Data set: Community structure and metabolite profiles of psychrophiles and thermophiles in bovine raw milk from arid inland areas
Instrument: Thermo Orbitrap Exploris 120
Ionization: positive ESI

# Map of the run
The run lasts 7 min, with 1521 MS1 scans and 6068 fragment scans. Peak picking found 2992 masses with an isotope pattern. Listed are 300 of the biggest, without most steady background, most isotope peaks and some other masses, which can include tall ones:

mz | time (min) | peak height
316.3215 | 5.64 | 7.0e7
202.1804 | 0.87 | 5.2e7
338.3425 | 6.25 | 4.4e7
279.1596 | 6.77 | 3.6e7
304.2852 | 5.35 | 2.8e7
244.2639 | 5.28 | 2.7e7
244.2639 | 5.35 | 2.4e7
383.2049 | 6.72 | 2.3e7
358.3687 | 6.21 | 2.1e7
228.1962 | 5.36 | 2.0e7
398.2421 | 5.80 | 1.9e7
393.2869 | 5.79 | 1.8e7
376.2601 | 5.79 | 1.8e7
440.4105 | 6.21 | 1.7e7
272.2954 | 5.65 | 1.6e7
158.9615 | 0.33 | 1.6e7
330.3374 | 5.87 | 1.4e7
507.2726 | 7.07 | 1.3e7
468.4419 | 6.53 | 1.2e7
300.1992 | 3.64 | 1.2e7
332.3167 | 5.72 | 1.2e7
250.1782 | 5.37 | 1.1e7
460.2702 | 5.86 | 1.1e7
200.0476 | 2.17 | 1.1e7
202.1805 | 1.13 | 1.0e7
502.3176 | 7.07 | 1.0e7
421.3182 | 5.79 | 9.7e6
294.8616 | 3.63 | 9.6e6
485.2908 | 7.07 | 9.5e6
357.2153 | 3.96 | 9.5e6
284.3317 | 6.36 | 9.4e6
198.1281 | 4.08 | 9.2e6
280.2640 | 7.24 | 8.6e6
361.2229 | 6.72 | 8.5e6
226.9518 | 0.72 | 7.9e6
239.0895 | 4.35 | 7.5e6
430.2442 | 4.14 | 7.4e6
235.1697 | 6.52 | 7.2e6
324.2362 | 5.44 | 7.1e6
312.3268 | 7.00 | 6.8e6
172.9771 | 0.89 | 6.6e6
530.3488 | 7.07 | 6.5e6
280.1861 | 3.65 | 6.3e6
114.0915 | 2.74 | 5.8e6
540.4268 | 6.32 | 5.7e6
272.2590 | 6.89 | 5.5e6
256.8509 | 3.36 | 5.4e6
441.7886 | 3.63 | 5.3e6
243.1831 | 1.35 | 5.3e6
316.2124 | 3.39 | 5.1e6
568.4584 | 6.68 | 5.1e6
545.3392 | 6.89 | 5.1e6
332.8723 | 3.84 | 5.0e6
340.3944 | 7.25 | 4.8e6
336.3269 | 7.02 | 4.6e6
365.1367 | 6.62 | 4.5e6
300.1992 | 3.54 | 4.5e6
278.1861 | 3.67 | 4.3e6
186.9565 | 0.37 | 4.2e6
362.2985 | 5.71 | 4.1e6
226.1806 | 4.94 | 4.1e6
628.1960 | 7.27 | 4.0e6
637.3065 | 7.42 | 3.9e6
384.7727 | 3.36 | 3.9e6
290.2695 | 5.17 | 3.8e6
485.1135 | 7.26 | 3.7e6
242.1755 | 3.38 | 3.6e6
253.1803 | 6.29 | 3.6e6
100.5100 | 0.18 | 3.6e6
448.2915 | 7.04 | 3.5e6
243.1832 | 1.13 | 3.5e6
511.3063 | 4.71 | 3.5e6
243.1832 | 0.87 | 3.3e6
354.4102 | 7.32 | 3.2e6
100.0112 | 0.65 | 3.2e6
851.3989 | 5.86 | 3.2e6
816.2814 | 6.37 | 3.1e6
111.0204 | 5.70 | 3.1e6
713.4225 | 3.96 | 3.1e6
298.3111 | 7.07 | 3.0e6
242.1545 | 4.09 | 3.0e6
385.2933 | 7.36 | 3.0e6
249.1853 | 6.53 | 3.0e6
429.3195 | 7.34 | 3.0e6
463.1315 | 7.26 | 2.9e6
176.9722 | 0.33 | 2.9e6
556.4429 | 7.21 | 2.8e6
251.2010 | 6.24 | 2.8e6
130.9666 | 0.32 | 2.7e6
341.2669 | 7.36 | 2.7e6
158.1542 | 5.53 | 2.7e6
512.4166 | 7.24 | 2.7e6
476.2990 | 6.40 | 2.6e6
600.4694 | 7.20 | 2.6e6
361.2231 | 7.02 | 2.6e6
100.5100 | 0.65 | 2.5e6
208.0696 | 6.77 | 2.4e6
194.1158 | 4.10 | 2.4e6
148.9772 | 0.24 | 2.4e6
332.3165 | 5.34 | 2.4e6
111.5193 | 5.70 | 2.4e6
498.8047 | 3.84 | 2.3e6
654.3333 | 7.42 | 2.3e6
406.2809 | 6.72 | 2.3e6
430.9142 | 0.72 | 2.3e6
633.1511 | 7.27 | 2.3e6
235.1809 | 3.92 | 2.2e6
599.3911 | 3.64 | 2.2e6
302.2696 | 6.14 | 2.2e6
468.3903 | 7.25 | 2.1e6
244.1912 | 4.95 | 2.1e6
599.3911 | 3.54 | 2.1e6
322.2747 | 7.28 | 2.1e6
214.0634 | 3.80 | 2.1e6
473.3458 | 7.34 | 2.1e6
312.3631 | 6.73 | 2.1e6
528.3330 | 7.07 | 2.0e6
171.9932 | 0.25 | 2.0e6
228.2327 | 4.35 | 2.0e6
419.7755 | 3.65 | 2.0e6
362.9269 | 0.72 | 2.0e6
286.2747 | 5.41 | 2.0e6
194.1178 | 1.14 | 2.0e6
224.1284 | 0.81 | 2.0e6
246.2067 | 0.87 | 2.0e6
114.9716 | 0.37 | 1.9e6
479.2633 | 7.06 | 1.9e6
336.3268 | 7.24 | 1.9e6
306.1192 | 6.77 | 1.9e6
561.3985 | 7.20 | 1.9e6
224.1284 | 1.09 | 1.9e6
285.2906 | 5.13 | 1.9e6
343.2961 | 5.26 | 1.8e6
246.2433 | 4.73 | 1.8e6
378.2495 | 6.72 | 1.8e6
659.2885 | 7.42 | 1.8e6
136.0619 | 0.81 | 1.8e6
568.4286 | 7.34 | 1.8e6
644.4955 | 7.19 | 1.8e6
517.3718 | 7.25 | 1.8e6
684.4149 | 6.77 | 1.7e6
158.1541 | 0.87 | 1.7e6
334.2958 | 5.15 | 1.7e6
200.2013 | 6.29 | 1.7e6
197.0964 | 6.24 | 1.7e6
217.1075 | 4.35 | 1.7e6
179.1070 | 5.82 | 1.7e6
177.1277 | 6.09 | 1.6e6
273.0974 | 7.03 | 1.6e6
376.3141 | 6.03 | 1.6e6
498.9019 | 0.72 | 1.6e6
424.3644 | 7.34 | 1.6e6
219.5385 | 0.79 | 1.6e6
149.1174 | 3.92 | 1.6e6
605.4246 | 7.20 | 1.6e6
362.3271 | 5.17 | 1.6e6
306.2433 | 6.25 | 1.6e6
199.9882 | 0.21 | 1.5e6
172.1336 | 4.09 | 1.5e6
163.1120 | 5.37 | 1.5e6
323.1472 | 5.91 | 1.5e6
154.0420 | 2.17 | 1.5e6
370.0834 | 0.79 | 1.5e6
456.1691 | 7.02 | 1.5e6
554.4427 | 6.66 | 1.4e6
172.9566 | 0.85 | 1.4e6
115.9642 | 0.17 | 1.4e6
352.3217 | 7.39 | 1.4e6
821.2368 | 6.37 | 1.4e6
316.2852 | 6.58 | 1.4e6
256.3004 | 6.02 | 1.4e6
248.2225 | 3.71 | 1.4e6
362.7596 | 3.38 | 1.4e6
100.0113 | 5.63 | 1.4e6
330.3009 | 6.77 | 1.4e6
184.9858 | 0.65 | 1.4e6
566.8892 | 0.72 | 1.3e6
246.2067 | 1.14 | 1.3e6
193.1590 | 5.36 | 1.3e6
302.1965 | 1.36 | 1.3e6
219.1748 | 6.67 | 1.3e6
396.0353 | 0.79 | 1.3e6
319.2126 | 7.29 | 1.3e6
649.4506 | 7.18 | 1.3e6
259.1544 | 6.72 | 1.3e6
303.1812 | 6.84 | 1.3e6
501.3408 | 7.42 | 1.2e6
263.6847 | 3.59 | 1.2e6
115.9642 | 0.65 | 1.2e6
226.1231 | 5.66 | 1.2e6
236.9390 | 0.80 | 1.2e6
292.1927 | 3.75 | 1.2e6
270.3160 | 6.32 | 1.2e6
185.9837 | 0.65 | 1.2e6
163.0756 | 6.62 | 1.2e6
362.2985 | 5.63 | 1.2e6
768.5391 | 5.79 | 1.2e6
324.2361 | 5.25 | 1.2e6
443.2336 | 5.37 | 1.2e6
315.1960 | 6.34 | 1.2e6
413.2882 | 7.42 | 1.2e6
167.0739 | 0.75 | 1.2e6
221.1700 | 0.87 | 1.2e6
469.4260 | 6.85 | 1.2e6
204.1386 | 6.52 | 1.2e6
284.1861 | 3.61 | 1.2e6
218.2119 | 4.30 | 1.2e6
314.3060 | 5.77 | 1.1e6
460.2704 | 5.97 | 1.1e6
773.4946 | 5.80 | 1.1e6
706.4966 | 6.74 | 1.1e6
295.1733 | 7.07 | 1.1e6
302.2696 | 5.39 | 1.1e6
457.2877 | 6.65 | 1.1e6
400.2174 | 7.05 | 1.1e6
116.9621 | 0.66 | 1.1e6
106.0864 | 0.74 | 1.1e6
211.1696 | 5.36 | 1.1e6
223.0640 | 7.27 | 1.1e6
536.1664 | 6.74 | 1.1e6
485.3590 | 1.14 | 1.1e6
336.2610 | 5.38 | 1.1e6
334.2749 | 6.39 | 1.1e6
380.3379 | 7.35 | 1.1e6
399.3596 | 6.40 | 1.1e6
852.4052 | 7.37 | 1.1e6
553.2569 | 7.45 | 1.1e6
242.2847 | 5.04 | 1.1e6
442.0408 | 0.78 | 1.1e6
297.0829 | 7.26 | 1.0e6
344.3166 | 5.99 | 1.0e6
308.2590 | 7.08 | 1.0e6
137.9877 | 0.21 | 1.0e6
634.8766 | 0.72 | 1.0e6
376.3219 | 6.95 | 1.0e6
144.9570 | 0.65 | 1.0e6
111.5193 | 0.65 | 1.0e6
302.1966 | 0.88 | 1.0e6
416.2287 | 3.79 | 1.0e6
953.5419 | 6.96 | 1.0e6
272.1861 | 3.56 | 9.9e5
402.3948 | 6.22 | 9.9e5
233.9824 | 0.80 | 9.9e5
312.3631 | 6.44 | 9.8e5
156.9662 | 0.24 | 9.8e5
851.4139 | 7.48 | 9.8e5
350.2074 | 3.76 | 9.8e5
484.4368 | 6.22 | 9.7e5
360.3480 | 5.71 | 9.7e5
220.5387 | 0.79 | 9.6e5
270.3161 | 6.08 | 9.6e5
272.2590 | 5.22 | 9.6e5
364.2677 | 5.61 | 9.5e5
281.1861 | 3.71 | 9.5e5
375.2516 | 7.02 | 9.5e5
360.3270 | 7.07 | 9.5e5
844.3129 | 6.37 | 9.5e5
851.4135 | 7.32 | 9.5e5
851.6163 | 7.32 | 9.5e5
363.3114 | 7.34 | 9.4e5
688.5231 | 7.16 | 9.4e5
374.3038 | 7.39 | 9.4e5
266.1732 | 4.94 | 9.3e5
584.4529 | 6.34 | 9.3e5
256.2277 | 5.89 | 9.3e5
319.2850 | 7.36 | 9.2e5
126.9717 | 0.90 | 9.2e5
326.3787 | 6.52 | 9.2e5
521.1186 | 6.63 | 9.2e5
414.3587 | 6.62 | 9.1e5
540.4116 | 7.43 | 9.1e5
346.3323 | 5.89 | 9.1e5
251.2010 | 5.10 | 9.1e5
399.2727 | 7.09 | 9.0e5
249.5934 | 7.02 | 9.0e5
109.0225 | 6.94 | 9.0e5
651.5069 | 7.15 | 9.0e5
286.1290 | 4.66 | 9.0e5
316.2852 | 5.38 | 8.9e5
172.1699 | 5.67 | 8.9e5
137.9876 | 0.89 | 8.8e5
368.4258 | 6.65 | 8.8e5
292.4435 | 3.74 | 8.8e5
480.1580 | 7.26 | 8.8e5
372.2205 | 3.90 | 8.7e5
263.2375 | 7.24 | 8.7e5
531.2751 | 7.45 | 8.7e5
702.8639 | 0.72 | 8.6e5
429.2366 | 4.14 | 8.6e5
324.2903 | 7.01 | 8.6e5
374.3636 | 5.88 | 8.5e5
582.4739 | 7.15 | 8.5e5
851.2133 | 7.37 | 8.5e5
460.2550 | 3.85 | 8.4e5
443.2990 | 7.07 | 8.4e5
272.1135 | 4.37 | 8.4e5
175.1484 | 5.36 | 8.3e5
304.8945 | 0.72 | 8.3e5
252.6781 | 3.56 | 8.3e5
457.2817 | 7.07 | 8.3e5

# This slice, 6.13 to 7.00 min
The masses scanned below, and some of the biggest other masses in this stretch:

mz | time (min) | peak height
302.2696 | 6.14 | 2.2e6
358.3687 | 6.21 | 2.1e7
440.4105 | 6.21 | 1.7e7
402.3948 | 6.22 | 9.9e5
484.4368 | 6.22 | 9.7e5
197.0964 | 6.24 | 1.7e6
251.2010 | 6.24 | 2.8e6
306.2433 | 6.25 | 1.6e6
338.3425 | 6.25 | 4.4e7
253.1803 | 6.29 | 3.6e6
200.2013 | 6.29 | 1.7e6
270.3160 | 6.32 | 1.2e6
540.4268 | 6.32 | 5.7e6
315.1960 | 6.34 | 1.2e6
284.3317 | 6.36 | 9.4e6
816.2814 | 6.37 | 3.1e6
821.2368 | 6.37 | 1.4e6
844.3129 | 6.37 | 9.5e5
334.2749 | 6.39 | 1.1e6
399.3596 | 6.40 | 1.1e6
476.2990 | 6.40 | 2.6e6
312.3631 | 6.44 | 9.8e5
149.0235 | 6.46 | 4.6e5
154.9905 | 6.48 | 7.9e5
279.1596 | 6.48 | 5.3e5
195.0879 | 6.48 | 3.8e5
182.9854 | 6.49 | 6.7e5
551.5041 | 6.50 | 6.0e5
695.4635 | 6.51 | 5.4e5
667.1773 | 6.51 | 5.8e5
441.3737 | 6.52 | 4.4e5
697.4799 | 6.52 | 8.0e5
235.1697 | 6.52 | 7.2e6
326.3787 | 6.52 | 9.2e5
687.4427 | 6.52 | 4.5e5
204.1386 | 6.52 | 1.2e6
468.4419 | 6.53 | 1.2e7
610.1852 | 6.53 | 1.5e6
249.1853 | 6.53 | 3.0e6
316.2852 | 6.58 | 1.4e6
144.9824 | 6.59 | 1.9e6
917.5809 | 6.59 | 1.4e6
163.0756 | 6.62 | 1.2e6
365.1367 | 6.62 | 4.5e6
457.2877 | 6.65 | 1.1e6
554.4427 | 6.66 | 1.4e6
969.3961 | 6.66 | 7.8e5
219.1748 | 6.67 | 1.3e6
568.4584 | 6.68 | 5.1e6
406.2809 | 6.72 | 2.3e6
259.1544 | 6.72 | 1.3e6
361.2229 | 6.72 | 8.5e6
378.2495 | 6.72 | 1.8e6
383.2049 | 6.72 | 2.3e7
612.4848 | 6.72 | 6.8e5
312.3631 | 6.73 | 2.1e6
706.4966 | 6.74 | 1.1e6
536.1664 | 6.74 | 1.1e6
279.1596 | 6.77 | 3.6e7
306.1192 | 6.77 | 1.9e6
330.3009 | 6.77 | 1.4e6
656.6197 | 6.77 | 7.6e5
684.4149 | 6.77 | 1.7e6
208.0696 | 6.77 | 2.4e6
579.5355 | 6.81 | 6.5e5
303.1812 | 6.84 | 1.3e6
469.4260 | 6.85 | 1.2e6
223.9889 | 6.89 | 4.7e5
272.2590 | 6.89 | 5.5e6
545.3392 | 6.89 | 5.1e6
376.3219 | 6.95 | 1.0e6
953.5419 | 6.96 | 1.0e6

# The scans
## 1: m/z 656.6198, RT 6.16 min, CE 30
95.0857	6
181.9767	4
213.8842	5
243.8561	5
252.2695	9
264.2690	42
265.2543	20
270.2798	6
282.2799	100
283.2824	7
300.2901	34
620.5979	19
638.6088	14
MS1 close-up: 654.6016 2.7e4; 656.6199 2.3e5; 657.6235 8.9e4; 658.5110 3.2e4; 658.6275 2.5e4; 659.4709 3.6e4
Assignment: The ion is C40H82NO5+.
Peaks: m/z 95.0857 C7H11+; m/z 252.2695 C17H34N+; m/z 264.2690 C18H34N+; m/z 270.2798 C17H36NO+; m/z 282.2799 C18H36NO+; m/z 300.2901 C18H38NO2+; m/z 620.5979 C40H78NO3+; m/z 638.6088 C40H80NO4+

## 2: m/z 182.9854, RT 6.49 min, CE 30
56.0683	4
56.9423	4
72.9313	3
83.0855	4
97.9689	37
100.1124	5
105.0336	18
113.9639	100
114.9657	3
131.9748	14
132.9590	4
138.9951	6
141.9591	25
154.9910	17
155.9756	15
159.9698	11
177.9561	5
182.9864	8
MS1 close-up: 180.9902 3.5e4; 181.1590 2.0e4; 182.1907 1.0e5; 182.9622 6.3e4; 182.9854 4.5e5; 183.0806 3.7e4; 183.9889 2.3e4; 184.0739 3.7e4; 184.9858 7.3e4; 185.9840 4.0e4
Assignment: Likely inorganic or metal-containing ion.

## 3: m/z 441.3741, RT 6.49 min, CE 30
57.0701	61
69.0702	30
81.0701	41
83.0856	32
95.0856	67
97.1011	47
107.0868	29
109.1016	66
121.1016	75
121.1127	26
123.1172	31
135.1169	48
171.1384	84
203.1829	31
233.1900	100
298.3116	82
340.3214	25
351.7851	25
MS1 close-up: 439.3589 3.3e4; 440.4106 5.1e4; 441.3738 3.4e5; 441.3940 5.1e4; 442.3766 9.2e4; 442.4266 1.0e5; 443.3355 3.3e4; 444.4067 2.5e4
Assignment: Tentative composition C30H49O2+.
Peaks: m/z 57.0701 C4H9+; m/z 69.0702 C5H9+; m/z 81.0701 C6H9+; m/z 83.0856 C6H11+; m/z 95.0856 C7H11+; m/z 97.1011 C7H13+; m/z 109.1016 C8H13+; m/z 121.1016 C9H13+; m/z 123.1172 C9H15+; m/z 135.1169 C10H15+; m/z 171.1384 C10H19O2+; m/z 233.1900 C16H25O+

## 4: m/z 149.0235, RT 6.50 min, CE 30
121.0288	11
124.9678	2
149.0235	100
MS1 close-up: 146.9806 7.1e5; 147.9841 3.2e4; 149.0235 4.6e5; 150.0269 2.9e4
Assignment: The ion is C8H5O3+. This scan alone may not settle the call.
Peaks: m/z 121.0288 C7H5O2+; m/z 149.0235 C8H5O3+ precursor

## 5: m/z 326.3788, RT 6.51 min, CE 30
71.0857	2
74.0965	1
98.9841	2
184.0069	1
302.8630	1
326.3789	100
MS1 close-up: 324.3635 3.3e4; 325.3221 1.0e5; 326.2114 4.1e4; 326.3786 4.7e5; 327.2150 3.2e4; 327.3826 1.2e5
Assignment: The ion is C22H48N+.

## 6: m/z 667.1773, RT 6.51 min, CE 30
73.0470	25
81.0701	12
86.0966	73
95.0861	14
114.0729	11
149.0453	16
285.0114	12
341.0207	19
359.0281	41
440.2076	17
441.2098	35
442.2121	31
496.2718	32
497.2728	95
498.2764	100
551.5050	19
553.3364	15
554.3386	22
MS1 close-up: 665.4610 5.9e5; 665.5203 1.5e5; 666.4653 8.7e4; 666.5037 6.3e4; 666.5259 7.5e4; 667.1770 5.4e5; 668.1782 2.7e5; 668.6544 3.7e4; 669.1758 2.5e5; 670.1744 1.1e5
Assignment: Low-mass fragments fit 95.0861 C7H11+, 86.0966 C5H12N+, 81.0701 C6H9+. No formula scored well. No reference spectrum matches.

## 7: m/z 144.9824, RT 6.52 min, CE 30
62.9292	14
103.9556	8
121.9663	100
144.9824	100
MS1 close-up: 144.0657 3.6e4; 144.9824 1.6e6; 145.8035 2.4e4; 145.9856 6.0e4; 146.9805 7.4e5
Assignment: Likely inorganic or metal-containing ion.

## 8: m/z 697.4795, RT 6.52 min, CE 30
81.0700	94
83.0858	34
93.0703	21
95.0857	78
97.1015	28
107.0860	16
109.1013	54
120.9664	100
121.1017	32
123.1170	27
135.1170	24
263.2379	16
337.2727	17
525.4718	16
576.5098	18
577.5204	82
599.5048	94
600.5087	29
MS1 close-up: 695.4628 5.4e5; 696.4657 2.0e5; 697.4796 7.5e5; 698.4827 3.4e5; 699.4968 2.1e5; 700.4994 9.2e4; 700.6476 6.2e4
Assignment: The ion is C39H70O8P+. Likely class: Glycerophospholipids. This scan alone may not settle the call.
Peaks: m/z 81.0700 C6H9+; m/z 83.0858 C6H11+; m/z 93.0703 C7H9+; m/z 95.0857 C7H11+; m/z 97.1015 C7H13+; m/z 107.0860 C8H11+; m/z 109.1013 C8H13+; m/z 121.1017 C9H13+; m/z 123.1170 C9H15+; m/z 135.1170 C10H15+; m/z 263.2379 C18H31O+; m/z 577.5204 C37H69O4+; m/z 599.5048 C39H67O4+

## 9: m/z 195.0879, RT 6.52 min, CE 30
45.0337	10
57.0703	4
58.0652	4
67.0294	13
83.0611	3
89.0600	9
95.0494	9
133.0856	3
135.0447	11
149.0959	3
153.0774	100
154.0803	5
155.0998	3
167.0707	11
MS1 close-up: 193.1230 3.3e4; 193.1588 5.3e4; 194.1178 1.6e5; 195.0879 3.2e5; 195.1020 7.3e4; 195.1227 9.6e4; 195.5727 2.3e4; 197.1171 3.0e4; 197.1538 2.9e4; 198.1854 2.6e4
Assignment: Tentative composition C8H11N4O2+.
Peaks: m/z 45.0337 C2H5O+; m/z 67.0294 C3H3N2+; m/z 95.0494 C6H7O+; m/z 153.0774 C6H9N4O+

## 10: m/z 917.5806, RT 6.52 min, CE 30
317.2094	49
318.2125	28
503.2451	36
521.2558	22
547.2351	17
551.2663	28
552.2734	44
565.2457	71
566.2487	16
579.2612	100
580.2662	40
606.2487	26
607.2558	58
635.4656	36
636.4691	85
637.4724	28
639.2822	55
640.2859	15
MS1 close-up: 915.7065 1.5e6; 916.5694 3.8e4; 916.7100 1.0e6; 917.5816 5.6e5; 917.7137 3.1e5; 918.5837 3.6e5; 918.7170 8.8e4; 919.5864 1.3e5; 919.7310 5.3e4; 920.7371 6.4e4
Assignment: No formula scored well. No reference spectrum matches.

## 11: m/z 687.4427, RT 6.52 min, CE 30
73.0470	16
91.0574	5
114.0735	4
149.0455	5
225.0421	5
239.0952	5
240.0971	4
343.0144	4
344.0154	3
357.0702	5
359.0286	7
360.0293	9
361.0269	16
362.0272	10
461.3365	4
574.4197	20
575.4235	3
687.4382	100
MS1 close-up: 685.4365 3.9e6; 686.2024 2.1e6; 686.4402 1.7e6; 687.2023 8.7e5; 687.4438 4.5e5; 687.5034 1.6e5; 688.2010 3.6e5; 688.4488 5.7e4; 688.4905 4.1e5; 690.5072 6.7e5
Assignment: No formula scored well. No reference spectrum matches. The spectrum may be mixed.

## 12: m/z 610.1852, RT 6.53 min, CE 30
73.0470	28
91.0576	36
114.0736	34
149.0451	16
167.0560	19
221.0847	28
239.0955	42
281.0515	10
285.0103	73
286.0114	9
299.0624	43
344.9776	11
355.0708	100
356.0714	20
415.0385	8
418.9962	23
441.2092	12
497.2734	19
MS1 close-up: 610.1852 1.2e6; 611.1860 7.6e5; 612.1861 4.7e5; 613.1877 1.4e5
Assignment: Likely siloxane background ion.

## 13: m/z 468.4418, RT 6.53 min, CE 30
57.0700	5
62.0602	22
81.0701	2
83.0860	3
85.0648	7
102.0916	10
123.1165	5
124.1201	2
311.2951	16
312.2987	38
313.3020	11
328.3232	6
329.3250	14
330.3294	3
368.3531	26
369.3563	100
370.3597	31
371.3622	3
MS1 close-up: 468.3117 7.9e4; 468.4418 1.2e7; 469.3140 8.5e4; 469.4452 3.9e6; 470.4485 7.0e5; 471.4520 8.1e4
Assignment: Tentative composition C29H58NO3+. Some main peaks are unassigned, so the spectrum may be mixed.

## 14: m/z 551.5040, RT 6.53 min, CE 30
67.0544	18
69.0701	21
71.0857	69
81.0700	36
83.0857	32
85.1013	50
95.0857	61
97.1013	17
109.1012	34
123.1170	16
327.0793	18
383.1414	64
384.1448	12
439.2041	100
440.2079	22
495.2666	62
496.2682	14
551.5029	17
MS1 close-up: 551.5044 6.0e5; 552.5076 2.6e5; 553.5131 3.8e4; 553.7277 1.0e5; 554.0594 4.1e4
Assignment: The ion is C35H67O4+.
Peaks: m/z 67.0544 C5H7+; m/z 69.0701 C5H9+; m/z 71.0857 C5H11+; m/z 81.0700 C6H9+; m/z 83.0857 C6H11+; m/z 85.1013 C6H13+; m/z 95.0857 C7H11+; m/z 97.1013 C7H13+; m/z 109.1012 C8H13+; m/z 123.1170 C9H15+; m/z 551.5029 C35H67O4+ precursor

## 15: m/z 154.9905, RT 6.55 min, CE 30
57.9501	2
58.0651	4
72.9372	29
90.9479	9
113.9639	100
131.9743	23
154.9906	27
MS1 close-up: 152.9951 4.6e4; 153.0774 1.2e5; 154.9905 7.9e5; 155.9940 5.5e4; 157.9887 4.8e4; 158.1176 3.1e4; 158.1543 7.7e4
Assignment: Likely inorganic or metal-containing ion.

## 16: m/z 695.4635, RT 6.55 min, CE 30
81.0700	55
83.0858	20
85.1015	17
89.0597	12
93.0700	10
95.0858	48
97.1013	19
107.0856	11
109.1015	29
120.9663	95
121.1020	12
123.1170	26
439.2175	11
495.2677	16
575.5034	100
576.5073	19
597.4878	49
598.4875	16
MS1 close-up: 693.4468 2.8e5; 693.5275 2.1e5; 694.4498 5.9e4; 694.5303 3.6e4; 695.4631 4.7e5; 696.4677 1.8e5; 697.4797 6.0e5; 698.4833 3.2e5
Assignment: Likely formula C37H69O8P ([M+Na]+, ion C37H69NaO8P+).
Peaks: m/z 81.0700 C6H9+; m/z 83.0858 C6H11+; m/z 85.1015 C6H13+; m/z 93.0700 C7H9+; m/z 95.0858 C7H11+; m/z 97.1013 C7H13+; m/z 107.0856 C8H11+; m/z 109.1015 C8H13+; m/z 121.1020 C9H13+; m/z 123.1170 C9H15+; m/z 575.5034 C35H68NaO4+; m/z 597.4878 C37H66NaO4+

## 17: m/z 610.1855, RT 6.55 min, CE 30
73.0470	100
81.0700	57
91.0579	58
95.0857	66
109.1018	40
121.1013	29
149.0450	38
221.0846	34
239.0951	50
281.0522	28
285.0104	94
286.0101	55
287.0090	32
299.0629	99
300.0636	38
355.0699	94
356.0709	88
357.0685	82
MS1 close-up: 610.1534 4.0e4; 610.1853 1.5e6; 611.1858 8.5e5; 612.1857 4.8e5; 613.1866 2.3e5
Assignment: Low-mass fragments fit 149.0450 C5H9O5+, 121.1013 C9H13+, 109.1018 C8H13+, 95.0857 C7H11+, 81.0700 C6H9+. No formula scored well. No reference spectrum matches.

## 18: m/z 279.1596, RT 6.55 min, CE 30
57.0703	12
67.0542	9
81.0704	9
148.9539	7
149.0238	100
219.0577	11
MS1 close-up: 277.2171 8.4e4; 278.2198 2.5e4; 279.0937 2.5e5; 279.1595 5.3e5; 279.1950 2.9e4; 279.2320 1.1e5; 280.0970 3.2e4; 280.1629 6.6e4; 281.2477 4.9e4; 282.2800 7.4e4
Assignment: Likely Dibutyl phthalate, CCCCOC(=O)c1ccccc1C(=O)OCCCC or a close isomer (C16H22O4, [M+H]+). Likely class: Benzene and substituted derivatives.
Peaks: m/z 57.0703 C4H9+; m/z 67.0542 C5H7+; m/z 81.0704 C6H9+; m/z 149.0238 C8H5O3+

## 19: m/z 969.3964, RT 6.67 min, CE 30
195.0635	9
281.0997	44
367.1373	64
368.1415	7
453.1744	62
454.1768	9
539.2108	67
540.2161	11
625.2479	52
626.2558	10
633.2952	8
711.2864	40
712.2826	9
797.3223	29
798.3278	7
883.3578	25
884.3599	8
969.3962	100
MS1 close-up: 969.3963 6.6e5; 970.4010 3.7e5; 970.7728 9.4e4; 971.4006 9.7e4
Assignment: Likely formula C44H66O22 ([M+Na]+, ion C44H66NaO22+).
Peaks: m/z 195.0635 C8H12NaO4+; m/z 281.0997 C12H18NaO6+; m/z 367.1373 C16H24NaO8+; m/z 453.1744 C20H30NaO10+; m/z 539.2108 C24H36NaO12+; m/z 712.2826 C30H48O19+•; m/z 969.3962 C44H66NaO22+ precursor
Ranked candidates for C44H66O22 [M+Na]+: 0.18 CC1CC(=O)OC(C)CC(=O)OC(C)CC(=O)OC(C)CC(=O)OC(C)CC(=O)OC(C)CC(=O)OC(C)CC(=O)OC(C)CC(=O)OC(C)CC(=O)OC(C)CC(=O)OC(C)CC(=O)O1 (in silico); 0.82 not listed

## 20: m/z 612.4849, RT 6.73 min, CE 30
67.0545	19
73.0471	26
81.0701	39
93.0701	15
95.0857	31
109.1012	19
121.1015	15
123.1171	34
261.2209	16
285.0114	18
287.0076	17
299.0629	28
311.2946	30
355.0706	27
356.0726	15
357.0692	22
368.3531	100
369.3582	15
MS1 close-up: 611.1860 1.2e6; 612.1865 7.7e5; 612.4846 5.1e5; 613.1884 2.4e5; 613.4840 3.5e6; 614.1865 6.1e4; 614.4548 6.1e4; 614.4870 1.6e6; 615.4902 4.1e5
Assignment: Low-mass fragments fit 123.1171 C9H15+, 121.1015 C9H13+, 109.1012 C8H13+, 95.0857 C7H11+, 93.0701 C7H9+, 81.0701 C6H9+, 67.0545 C5H7+. No formula scored well. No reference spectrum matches. The spectrum may be mixed.

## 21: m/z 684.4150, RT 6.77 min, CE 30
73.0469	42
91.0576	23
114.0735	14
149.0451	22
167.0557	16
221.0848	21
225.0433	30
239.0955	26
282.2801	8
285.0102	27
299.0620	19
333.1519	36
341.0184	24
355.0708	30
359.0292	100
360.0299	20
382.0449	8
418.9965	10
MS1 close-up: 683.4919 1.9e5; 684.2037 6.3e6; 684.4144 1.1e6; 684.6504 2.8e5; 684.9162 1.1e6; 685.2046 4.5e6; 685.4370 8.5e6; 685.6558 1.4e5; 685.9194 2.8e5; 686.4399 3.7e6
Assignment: Likely multiply charged ion. Another ion of the same compound would help confirm this. The spectrum may be mixed.

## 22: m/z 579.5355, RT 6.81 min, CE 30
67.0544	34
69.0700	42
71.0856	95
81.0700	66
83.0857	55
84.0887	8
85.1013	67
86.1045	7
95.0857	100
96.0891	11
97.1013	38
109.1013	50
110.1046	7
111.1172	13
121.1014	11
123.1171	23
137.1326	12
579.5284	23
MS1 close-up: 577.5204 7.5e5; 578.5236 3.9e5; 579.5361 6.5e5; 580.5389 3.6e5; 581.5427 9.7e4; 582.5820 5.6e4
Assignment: Likely formula C37H72O5 ([M+H-H2O]+, ion C37H71O4+). Likely class: Glycerolipids.
Peaks: m/z 67.0544 C5H7+; m/z 69.0700 C5H9+; m/z 71.0856 C5H11+; m/z 81.0700 C6H9+; m/z 83.0857 C6H11+; m/z 85.1013 C6H13+; m/z 95.0857 C7H11+; m/z 97.1013 C7H13+; m/z 109.1013 C8H13+; m/z 111.1172 C8H15+; m/z 121.1014 C9H13+; m/z 123.1171 C9H15+; m/z 137.1326 C10H17+

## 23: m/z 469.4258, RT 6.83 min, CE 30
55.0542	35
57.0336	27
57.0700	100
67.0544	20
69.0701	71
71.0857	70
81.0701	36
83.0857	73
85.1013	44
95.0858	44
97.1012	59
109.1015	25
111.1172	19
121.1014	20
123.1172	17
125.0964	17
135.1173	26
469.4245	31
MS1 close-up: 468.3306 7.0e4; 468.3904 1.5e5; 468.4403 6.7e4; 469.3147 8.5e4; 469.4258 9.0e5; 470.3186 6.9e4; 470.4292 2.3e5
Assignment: Likely the lipid MG 26:1 (C29H56O4, [M+H]+).
Peaks: m/z 55.0542 C4H7+; m/z 57.0336 C3H5O+; m/z 57.0700 C4H9+; m/z 67.0544 C5H7+; m/z 69.0701 C5H9+; m/z 71.0857 C5H11+; m/z 81.0701 C6H9+; m/z 83.0857 C6H11+; m/z 85.1013 C6H13+; m/z 95.0858 C7H11+; m/z 97.1012 C7H13+; m/z 109.1015 C8H13+; m/z 111.1172 C8H15+; m/z 121.1014 C9H13+; m/z 123.1172 C9H15+; m/z 125.0964 C8H13O+; m/z 135.1173 C10H15+; m/z 469.4245 C29H57O4+ precursor

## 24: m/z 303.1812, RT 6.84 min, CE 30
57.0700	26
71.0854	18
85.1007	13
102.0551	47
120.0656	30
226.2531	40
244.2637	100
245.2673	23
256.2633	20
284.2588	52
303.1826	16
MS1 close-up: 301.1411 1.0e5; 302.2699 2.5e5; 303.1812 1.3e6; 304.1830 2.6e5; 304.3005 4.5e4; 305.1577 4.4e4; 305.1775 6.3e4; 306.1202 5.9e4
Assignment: Low-mass fragments fit 102.0551 C4H8NO2+, 85.1007 C6H13+, 71.0854 C5H11+, 57.0700 C4H9+. No formula scored well. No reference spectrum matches.

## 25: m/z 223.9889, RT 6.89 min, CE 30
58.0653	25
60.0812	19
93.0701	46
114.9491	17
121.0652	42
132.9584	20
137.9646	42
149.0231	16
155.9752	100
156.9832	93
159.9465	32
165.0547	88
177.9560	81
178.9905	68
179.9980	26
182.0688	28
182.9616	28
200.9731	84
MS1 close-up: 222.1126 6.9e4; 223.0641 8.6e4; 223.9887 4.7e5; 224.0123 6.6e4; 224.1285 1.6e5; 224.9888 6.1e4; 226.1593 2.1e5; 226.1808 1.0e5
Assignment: Likely inorganic or metal-containing ion.

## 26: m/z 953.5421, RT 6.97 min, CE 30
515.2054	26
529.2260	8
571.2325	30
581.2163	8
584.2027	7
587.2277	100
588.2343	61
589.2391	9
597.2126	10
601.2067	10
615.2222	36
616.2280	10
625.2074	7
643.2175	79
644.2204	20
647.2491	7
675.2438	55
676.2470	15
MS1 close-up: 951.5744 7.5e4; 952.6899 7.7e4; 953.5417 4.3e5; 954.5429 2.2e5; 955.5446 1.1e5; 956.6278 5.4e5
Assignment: Tentative composition C56H74N4NaO8+. Another ion of the same compound would help confirm this.
Peaks: m/z 597.2126 C34H30N4NaO5+; m/z 601.2067 C33H30N4NaO6+; m/z 615.2222 C34H32N4NaO6+; m/z 625.2074 C35H30N4NaO6+; m/z 643.2175 C35H32N4NaO7+

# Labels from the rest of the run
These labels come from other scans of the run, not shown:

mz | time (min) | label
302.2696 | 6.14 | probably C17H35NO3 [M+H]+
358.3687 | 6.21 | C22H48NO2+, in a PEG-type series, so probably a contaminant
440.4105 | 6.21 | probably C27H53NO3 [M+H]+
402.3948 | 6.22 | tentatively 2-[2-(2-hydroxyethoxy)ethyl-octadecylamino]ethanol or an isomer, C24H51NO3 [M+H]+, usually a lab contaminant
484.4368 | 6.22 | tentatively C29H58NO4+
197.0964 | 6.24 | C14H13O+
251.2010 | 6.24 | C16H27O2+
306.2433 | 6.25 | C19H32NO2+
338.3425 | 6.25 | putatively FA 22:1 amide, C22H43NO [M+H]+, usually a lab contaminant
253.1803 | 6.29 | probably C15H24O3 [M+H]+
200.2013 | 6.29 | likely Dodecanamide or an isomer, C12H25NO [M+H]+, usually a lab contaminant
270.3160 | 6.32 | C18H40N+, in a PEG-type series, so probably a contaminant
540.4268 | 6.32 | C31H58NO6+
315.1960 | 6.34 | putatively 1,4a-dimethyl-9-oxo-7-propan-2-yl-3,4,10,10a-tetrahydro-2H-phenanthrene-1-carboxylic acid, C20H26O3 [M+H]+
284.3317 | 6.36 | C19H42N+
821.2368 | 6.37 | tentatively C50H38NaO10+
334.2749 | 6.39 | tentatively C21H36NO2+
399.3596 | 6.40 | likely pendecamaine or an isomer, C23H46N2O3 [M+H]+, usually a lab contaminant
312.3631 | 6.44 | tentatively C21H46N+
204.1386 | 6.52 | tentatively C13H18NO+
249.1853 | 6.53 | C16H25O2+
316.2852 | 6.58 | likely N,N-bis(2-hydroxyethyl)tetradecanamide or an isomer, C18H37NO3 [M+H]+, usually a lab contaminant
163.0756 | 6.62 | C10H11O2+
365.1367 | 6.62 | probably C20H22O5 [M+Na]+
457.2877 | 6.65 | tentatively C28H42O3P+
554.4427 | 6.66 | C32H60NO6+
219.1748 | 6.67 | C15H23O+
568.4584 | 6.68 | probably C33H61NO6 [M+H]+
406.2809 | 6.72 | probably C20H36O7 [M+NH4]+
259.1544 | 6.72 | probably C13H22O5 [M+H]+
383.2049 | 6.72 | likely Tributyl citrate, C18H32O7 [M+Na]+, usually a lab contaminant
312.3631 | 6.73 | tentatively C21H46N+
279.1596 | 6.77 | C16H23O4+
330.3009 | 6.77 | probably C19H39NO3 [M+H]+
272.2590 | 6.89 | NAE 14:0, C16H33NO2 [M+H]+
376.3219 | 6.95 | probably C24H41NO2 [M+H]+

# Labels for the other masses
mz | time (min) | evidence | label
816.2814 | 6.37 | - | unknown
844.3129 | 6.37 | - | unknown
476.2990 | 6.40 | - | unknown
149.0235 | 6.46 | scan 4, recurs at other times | probably C8H5O3+ (perhaps background, or a peak's tail)
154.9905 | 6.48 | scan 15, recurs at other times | probably an inorganic or metal-containing ion (perhaps background, or a peak's tail)
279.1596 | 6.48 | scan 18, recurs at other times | likely Dibutyl phthalate or an isomer, C16H22O4 [M+H]+, usually a lab contaminant (perhaps background, or a peak's tail)
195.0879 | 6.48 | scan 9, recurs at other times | tentatively C8H11N4O2+ (perhaps background, or a peak's tail)
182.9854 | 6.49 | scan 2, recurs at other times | probably an inorganic or metal-containing ion (perhaps background, or a peak's tail)
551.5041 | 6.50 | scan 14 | C35H67O4+
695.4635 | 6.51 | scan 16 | probably C37H69O8P [M+Na]+
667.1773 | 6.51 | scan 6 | unknown
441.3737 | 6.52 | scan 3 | tentatively C30H49O2+
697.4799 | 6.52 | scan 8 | probably C39H70O8P+
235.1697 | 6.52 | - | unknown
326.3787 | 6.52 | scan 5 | probably C22H48N+
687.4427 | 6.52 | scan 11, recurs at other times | unknown (perhaps background, or a peak's tail)
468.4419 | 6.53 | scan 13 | tentatively C29H58NO3+ (the spectrum may be mixed)
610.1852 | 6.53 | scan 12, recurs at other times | probably a siloxane background ion (perhaps background, or a peak's tail)
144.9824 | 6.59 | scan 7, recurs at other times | probably an inorganic or metal-containing ion (perhaps background, or a peak's tail)
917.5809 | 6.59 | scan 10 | unknown
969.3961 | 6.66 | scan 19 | probably C44H66O22 [M+Na]+
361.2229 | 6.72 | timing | probably [M+H]+ of the molecule that gives 383.2049 (likely Tributyl citrate), usually a lab contaminant
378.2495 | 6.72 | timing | probably [M+NH4]+ of the molecule that gives 383.2049 (likely Tributyl citrate), usually a lab contaminant
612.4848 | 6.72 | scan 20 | unknown
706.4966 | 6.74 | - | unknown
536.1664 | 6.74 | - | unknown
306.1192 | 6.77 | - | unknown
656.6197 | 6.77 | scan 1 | C40H82NO5+
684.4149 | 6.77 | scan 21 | probably a multiply charged ion
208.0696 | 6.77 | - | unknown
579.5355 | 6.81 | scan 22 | probably C37H72O5 [M+H-H2O]+
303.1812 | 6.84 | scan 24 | unknown
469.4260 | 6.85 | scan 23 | likely MG 26:1, C29H56O4 [M+H]+
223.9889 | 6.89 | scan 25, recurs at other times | probably an inorganic or metal-containing ion (perhaps background, or a peak's tail)
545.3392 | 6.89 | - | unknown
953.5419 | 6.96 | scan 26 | tentatively C56H74N4NaO8+

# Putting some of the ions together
- At 6.72 min, 3 masses probably come from one molecule, likely Tributyl citrate (C18H32O7), usually a lab contaminant: 383.2049 [M+Na]+, 361.2229 [M+H]+ and 378.2495 [M+NH4]+.